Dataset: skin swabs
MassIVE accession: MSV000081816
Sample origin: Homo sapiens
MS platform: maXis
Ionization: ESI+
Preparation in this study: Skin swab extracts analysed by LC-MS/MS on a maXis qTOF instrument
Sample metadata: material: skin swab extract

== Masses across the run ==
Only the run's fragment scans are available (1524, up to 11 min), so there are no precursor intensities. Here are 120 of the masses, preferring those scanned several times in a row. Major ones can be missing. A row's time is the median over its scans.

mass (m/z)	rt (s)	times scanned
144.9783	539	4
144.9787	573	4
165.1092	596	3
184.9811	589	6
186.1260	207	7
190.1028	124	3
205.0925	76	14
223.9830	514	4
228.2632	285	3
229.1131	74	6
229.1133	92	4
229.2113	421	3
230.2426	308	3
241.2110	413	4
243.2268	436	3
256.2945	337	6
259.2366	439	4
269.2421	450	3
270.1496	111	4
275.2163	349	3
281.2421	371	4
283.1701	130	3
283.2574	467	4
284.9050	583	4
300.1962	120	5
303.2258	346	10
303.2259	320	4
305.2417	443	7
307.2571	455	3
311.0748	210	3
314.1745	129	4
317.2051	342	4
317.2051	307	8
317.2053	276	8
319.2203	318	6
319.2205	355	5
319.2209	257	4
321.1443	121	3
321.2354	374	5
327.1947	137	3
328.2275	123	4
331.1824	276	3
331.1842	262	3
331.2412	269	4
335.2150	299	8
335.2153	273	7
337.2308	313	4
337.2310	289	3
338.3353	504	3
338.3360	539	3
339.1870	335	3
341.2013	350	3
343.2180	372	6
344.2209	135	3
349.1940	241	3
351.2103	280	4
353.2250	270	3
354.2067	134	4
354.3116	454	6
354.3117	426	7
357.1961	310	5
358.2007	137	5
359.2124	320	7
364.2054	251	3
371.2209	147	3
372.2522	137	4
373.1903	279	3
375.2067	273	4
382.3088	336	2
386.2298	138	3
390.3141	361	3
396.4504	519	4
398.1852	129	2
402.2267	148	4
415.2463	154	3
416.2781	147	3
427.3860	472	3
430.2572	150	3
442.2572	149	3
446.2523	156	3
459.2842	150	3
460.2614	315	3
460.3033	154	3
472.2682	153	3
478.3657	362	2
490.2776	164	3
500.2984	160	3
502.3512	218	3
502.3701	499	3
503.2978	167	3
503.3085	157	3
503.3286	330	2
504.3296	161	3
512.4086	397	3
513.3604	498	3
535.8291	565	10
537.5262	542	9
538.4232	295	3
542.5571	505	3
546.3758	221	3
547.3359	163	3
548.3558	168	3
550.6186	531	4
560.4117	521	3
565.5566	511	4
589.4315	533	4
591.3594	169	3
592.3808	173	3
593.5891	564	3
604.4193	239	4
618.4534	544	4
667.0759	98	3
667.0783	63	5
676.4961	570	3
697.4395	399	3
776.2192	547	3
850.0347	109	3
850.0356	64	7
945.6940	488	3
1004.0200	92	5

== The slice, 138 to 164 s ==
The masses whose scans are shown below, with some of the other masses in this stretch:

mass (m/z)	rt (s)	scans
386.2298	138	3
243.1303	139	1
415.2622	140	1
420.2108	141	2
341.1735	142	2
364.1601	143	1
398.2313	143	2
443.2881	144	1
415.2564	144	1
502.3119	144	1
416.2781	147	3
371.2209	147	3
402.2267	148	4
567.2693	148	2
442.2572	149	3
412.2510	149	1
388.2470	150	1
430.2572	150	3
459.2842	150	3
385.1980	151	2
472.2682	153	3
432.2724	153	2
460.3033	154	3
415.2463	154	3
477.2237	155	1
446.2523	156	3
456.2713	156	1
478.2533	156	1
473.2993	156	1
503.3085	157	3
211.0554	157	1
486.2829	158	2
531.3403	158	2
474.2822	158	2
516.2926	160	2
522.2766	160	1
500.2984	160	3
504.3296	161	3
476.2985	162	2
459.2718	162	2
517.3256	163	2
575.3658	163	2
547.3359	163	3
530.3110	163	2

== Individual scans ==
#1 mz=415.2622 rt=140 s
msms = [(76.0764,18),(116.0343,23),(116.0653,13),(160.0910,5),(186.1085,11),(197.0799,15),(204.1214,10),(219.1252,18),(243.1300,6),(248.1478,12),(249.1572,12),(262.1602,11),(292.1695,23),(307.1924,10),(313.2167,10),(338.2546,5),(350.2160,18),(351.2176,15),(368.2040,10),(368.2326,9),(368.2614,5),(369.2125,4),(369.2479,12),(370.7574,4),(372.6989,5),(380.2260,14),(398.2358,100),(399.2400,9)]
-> Ion formula probably C17H39N2O9+. Another ion of the same compound would help confirm this. (p = 0.86).
Assigned peaks: 398.2358 C17H36NO9+ (loss of NH3); 380.2260 C17H34NO8+ (loss of H2O + NH3); 350.2160 C16H32NO7+; 338.2546 C16H36NO6+ (loss of CH3NO3); 204.1214 C9H18NO4+; 197.0799 C10H13O4+; 116.0343 C4H6NO3+; 76.0764 C3H10NO+

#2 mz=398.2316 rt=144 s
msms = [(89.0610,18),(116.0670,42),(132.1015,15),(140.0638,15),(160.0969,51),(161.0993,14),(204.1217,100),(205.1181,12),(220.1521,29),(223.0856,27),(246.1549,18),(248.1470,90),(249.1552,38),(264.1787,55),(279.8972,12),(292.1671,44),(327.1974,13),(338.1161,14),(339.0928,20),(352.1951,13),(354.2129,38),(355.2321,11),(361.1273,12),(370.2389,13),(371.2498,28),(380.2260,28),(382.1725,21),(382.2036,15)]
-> Candidate ion formulas, none certain: C21H36NO4S+ 0.14. Mass differences fit CO to 370.2389. Small ions: 89.0610 C4H9O2+. Possible markers: 89.0610 (polyethylene glycol unit).

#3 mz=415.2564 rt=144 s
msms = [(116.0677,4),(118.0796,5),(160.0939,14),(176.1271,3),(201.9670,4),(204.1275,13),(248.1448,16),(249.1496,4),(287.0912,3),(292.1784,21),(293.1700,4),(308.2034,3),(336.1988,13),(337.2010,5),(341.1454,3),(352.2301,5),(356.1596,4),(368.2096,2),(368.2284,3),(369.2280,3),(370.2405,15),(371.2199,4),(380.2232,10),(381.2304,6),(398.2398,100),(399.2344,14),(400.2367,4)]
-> Ion formula probably C18H39O10+. A better scan would help confirm this. Some main peaks are unassigned, so the spectrum may be mixed.

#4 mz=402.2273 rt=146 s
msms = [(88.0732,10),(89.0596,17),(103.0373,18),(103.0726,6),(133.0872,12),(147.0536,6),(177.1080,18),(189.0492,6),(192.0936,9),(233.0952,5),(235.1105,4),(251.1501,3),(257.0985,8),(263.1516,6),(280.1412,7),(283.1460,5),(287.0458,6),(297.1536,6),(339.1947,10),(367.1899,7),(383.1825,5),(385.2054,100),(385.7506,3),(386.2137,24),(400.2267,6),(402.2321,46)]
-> Small ions: 103.0373 C4H7O3+, 89.0596 C4H9O2+. Possible markers: 89.0596 (polyethylene glycol unit).

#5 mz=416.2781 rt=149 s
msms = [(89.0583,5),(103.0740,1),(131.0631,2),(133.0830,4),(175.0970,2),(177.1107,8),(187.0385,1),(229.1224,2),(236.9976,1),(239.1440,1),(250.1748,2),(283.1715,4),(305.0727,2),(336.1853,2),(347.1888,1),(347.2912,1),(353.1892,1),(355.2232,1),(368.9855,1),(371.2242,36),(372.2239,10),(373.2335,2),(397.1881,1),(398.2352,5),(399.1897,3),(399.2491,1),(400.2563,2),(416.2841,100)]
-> Candidate ion formulas, none certain: C25H38NO4+ 0.42. Small ions: 89.0583 C4H9O2+.

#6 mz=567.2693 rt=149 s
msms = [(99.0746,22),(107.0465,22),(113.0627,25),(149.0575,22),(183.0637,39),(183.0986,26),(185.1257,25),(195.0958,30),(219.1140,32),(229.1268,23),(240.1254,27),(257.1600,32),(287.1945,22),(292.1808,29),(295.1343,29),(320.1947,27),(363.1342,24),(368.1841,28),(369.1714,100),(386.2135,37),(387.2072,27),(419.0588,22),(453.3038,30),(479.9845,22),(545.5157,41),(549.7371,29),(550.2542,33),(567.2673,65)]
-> Mass differences fit C6H12O6 to 387.2072.

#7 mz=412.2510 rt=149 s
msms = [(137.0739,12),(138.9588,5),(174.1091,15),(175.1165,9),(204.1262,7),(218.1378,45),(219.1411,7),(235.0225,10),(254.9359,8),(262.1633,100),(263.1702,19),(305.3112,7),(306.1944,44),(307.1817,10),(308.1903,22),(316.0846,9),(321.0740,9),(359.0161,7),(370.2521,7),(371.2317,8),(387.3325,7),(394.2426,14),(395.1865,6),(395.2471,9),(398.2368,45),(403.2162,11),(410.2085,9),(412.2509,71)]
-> Ion formula probably C18H38NO9+. Another ion of the same compound would help confirm this. (p = 0.58).
Assigned peaks: 412.2509 C18H38NO9+ precursor; 398.2368 C17H36NO9+ (loss of CH2); 394.2426 C18H36NO8+ (loss of H2O); 262.1633 C12H24NO5+; 218.1378 C10H20NO4+

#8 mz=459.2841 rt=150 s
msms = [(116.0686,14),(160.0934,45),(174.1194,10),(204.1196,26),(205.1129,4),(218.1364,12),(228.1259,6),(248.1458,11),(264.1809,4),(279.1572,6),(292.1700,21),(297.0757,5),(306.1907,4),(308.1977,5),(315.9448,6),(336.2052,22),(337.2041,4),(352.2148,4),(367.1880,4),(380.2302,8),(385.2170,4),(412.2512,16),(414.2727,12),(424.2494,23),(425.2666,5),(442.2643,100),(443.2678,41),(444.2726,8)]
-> Mass differences fit H2O + NH3 to 424.2494. Small ions: 116.0686 C5H10NO2+.

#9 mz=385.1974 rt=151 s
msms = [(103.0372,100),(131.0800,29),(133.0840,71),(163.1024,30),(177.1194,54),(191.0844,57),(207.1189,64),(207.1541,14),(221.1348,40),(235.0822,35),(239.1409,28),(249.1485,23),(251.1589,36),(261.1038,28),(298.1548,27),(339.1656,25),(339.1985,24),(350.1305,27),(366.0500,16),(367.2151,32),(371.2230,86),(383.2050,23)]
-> Mass differences fit C6H10O4 to 239.1409. Small ions: 131.0800 C5H11N2O2+, 103.0372 C4H7O3+.

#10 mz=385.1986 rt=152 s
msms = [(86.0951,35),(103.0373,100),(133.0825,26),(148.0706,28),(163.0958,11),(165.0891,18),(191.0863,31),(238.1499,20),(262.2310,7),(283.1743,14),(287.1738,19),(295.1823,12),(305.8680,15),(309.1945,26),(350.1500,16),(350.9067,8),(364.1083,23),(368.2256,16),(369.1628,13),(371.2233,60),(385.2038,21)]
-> Small ions: 103.0373 C4H7O3+, 86.0951 C5H12N+. Possible markers: 86.0951 (leucine or isoleucine immonium).

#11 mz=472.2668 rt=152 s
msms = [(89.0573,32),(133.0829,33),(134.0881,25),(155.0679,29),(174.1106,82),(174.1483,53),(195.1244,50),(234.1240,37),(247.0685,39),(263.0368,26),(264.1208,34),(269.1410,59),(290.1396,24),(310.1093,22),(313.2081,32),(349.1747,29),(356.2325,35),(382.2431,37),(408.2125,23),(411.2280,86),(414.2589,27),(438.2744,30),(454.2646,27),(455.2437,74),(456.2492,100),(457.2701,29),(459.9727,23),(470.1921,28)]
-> Mass differences fit NH3 to 455.2437.

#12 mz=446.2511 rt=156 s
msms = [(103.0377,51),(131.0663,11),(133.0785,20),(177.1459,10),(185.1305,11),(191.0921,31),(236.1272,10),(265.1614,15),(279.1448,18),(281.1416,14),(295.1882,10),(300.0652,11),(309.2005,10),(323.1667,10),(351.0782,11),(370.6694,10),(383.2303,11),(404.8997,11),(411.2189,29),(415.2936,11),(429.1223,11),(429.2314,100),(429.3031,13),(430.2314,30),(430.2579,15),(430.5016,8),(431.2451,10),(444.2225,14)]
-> Candidate ion formulas, none certain: C25H36NO6+ 0.17. Small ions: 103.0377 C4H7O3+.

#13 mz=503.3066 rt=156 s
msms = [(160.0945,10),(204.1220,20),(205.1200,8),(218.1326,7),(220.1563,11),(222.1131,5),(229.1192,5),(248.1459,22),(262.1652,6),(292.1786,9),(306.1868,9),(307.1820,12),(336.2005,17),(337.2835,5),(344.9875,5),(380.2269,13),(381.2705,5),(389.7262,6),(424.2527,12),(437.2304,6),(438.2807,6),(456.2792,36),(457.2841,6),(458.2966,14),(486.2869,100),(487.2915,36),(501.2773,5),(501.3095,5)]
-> Ion formula probably C22H47O12+. A better scan would help confirm this.

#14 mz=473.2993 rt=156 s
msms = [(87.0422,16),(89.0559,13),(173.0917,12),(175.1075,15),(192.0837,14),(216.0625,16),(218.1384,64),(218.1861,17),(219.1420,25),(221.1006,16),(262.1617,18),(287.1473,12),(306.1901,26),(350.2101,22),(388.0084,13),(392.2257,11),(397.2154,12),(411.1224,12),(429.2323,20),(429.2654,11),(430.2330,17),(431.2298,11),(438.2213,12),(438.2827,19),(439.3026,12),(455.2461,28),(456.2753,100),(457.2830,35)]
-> Mass differences fit NH3 to 456.2753. Small ions: 87.0422 C4H7O2+.

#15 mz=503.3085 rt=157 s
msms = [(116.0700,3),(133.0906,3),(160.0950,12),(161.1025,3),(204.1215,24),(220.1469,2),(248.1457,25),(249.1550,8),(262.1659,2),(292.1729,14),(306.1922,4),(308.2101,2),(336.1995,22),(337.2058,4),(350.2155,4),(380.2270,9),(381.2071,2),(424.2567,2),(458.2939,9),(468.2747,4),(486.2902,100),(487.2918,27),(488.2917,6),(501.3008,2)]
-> Ion formula probably C22H47O12+. A better scan would help confirm this. Some main peaks are unassigned, so the spectrum may be mixed.

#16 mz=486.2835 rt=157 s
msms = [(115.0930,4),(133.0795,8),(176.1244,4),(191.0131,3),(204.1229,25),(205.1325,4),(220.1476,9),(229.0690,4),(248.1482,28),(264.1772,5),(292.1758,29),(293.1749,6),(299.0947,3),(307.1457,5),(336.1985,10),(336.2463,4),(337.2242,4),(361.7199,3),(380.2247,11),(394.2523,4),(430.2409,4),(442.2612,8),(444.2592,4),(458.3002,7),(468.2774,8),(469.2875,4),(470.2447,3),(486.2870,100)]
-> Ion formula probably C28H40NO6+. (p = 0.59).
Assigned peaks: 486.2870 C28H40NO6+ precursor; 468.2774 C28H38NO5+ (loss of H2O); 442.2612 C26H36NO5+ (loss of C2H4O); 380.2247 C24H30NO3+; 336.1985 C22H26NO2+; 293.1749 C17H25O4+; 292.1758 C13H26NO6+; 248.1482 C11H22NO5+; 229.0690 C10H13O6+; 204.1229 C9H18NO4+

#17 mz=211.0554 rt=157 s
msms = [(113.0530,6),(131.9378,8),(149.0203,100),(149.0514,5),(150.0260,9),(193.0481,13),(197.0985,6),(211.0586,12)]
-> Candidate ion formulas, none certain: C6H15N2O2S2+ 0.37.

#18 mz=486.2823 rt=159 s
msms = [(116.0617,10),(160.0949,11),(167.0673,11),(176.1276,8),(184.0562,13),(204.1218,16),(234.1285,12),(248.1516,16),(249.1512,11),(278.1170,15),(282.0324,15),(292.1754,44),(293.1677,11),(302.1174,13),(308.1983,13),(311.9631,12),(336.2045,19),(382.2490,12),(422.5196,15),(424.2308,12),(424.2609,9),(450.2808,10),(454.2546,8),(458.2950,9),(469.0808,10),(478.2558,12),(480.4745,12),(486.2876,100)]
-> Mass differences fit CH4O to 454.2546.

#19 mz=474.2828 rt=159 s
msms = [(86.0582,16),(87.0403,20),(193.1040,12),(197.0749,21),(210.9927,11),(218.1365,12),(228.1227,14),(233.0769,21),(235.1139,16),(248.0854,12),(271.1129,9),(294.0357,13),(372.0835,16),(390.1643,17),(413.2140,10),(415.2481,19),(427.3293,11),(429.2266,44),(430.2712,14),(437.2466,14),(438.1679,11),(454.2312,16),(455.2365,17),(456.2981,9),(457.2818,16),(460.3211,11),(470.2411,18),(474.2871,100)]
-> Mass differences fit C2H7N to 429.2266. Small ions: 86.0582 C4H8NO+.

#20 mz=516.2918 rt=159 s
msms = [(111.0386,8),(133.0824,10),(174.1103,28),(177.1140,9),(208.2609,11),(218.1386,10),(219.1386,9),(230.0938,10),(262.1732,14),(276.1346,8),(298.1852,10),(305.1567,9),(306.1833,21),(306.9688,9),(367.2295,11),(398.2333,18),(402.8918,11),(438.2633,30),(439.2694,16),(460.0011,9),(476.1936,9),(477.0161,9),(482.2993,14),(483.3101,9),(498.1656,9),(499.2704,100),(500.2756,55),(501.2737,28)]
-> Candidate ion formulas, none certain: C29H42NO7+ 0.45; C27H43NNaO7+ 0.15.

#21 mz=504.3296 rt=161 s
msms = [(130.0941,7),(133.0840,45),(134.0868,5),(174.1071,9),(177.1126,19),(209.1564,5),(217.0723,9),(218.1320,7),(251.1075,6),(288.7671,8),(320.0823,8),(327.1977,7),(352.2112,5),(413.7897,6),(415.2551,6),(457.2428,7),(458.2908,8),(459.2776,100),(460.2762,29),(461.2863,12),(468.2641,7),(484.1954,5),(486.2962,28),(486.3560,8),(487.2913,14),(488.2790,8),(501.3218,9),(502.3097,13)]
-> Candidate ion formulas, none certain: C29H46NO6+ 0.17.

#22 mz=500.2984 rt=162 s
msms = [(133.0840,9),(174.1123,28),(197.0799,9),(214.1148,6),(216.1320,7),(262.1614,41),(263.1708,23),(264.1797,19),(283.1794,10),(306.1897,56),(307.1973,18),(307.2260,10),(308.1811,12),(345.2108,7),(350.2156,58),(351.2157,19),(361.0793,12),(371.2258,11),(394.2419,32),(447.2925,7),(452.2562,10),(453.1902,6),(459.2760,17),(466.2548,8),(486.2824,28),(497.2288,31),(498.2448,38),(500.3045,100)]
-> Candidate ion formulas, none certain: C22H47NO9P+ 0.13.

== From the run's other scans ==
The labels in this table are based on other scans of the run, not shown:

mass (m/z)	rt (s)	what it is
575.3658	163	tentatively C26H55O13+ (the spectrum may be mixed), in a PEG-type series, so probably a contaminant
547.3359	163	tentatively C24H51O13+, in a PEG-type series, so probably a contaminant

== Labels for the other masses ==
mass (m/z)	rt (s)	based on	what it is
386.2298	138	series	likely a PEG-type polymer or detergent, one of a series 44.026 Da apart in neutral mass
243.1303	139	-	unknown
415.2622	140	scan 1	tentatively C17H39N2O9+
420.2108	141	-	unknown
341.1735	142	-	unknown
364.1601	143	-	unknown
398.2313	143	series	likely a PEG-type polymer or detergent, one of a series 44.026 Da apart in neutral mass
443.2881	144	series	likely a PEG-type polymer or detergent, one of a series 44.026 Da apart in neutral mass
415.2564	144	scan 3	tentatively C18H39O10+ (the spectrum may be mixed), in a PEG-type series, so probably a contaminant
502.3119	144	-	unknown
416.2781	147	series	likely a PEG-type polymer or detergent, one of a series 44.026 Da apart in neutral mass
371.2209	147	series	likely a PEG-type polymer or detergent, one of a series 44.026 Da apart in neutral mass
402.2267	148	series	likely a PEG-type polymer or detergent, one of a series 44.026 Da apart in neutral mass
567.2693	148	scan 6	unknown
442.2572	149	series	likely a PEG-type polymer or detergent, one of a series 44.026 Da apart in neutral mass
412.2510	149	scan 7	tentatively C18H38NO9+
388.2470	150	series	likely a PEG-type polymer or detergent, one of a series 44.026 Da apart in neutral mass
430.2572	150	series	likely a PEG-type polymer or detergent, one of a series 44.026 Da apart in neutral mass
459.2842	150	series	likely a PEG-type polymer or detergent, one of a series 44.026 Da apart in neutral mass
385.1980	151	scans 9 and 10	unknown
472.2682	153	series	likely a PEG-type polymer or detergent, one of a series 44.026 Da apart in neutral mass
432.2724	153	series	likely a PEG-type polymer or detergent, one of a series 44.026 Da apart in neutral mass
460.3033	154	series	likely a PEG-type polymer or detergent, one of a series 44.026 Da apart in neutral mass
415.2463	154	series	likely a PEG-type polymer or detergent, one of a series 44.026 Da apart in neutral mass
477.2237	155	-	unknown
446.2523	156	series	likely a PEG-type polymer or detergent, one of a series 44.026 Da apart in neutral mass
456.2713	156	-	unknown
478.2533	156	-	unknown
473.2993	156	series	likely a PEG-type polymer or detergent, one of a series 44.026 Da apart in neutral mass
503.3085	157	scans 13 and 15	tentatively C22H47O12+, in a PEG-type series, so probably a contaminant
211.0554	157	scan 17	unknown
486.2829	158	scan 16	tentatively C28H40NO6+, in a PEG-type series, so probably a contaminant
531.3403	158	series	likely a PEG-type polymer or detergent, one of a series 44.026 Da apart in neutral mass
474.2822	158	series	likely a PEG-type polymer or detergent, one of a series 44.026 Da apart in neutral mass
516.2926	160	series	likely a PEG-type polymer or detergent, one of a series 44.026 Da apart in neutral mass
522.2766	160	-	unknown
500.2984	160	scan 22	unknown
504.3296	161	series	likely a PEG-type polymer or detergent, one of a series 44.026 Da apart in neutral mass
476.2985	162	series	likely a PEG-type polymer or detergent, one of a series 44.026 Da apart in neutral mass
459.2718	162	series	likely a PEG-type polymer or detergent, one of a series 44.026 Da apart in neutral mass
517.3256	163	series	likely a PEG-type polymer or detergent, one of a series 44.026 Da apart in neutral mass
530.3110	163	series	likely a PEG-type polymer or detergent, one of a series 44.026 Da apart in neutral mass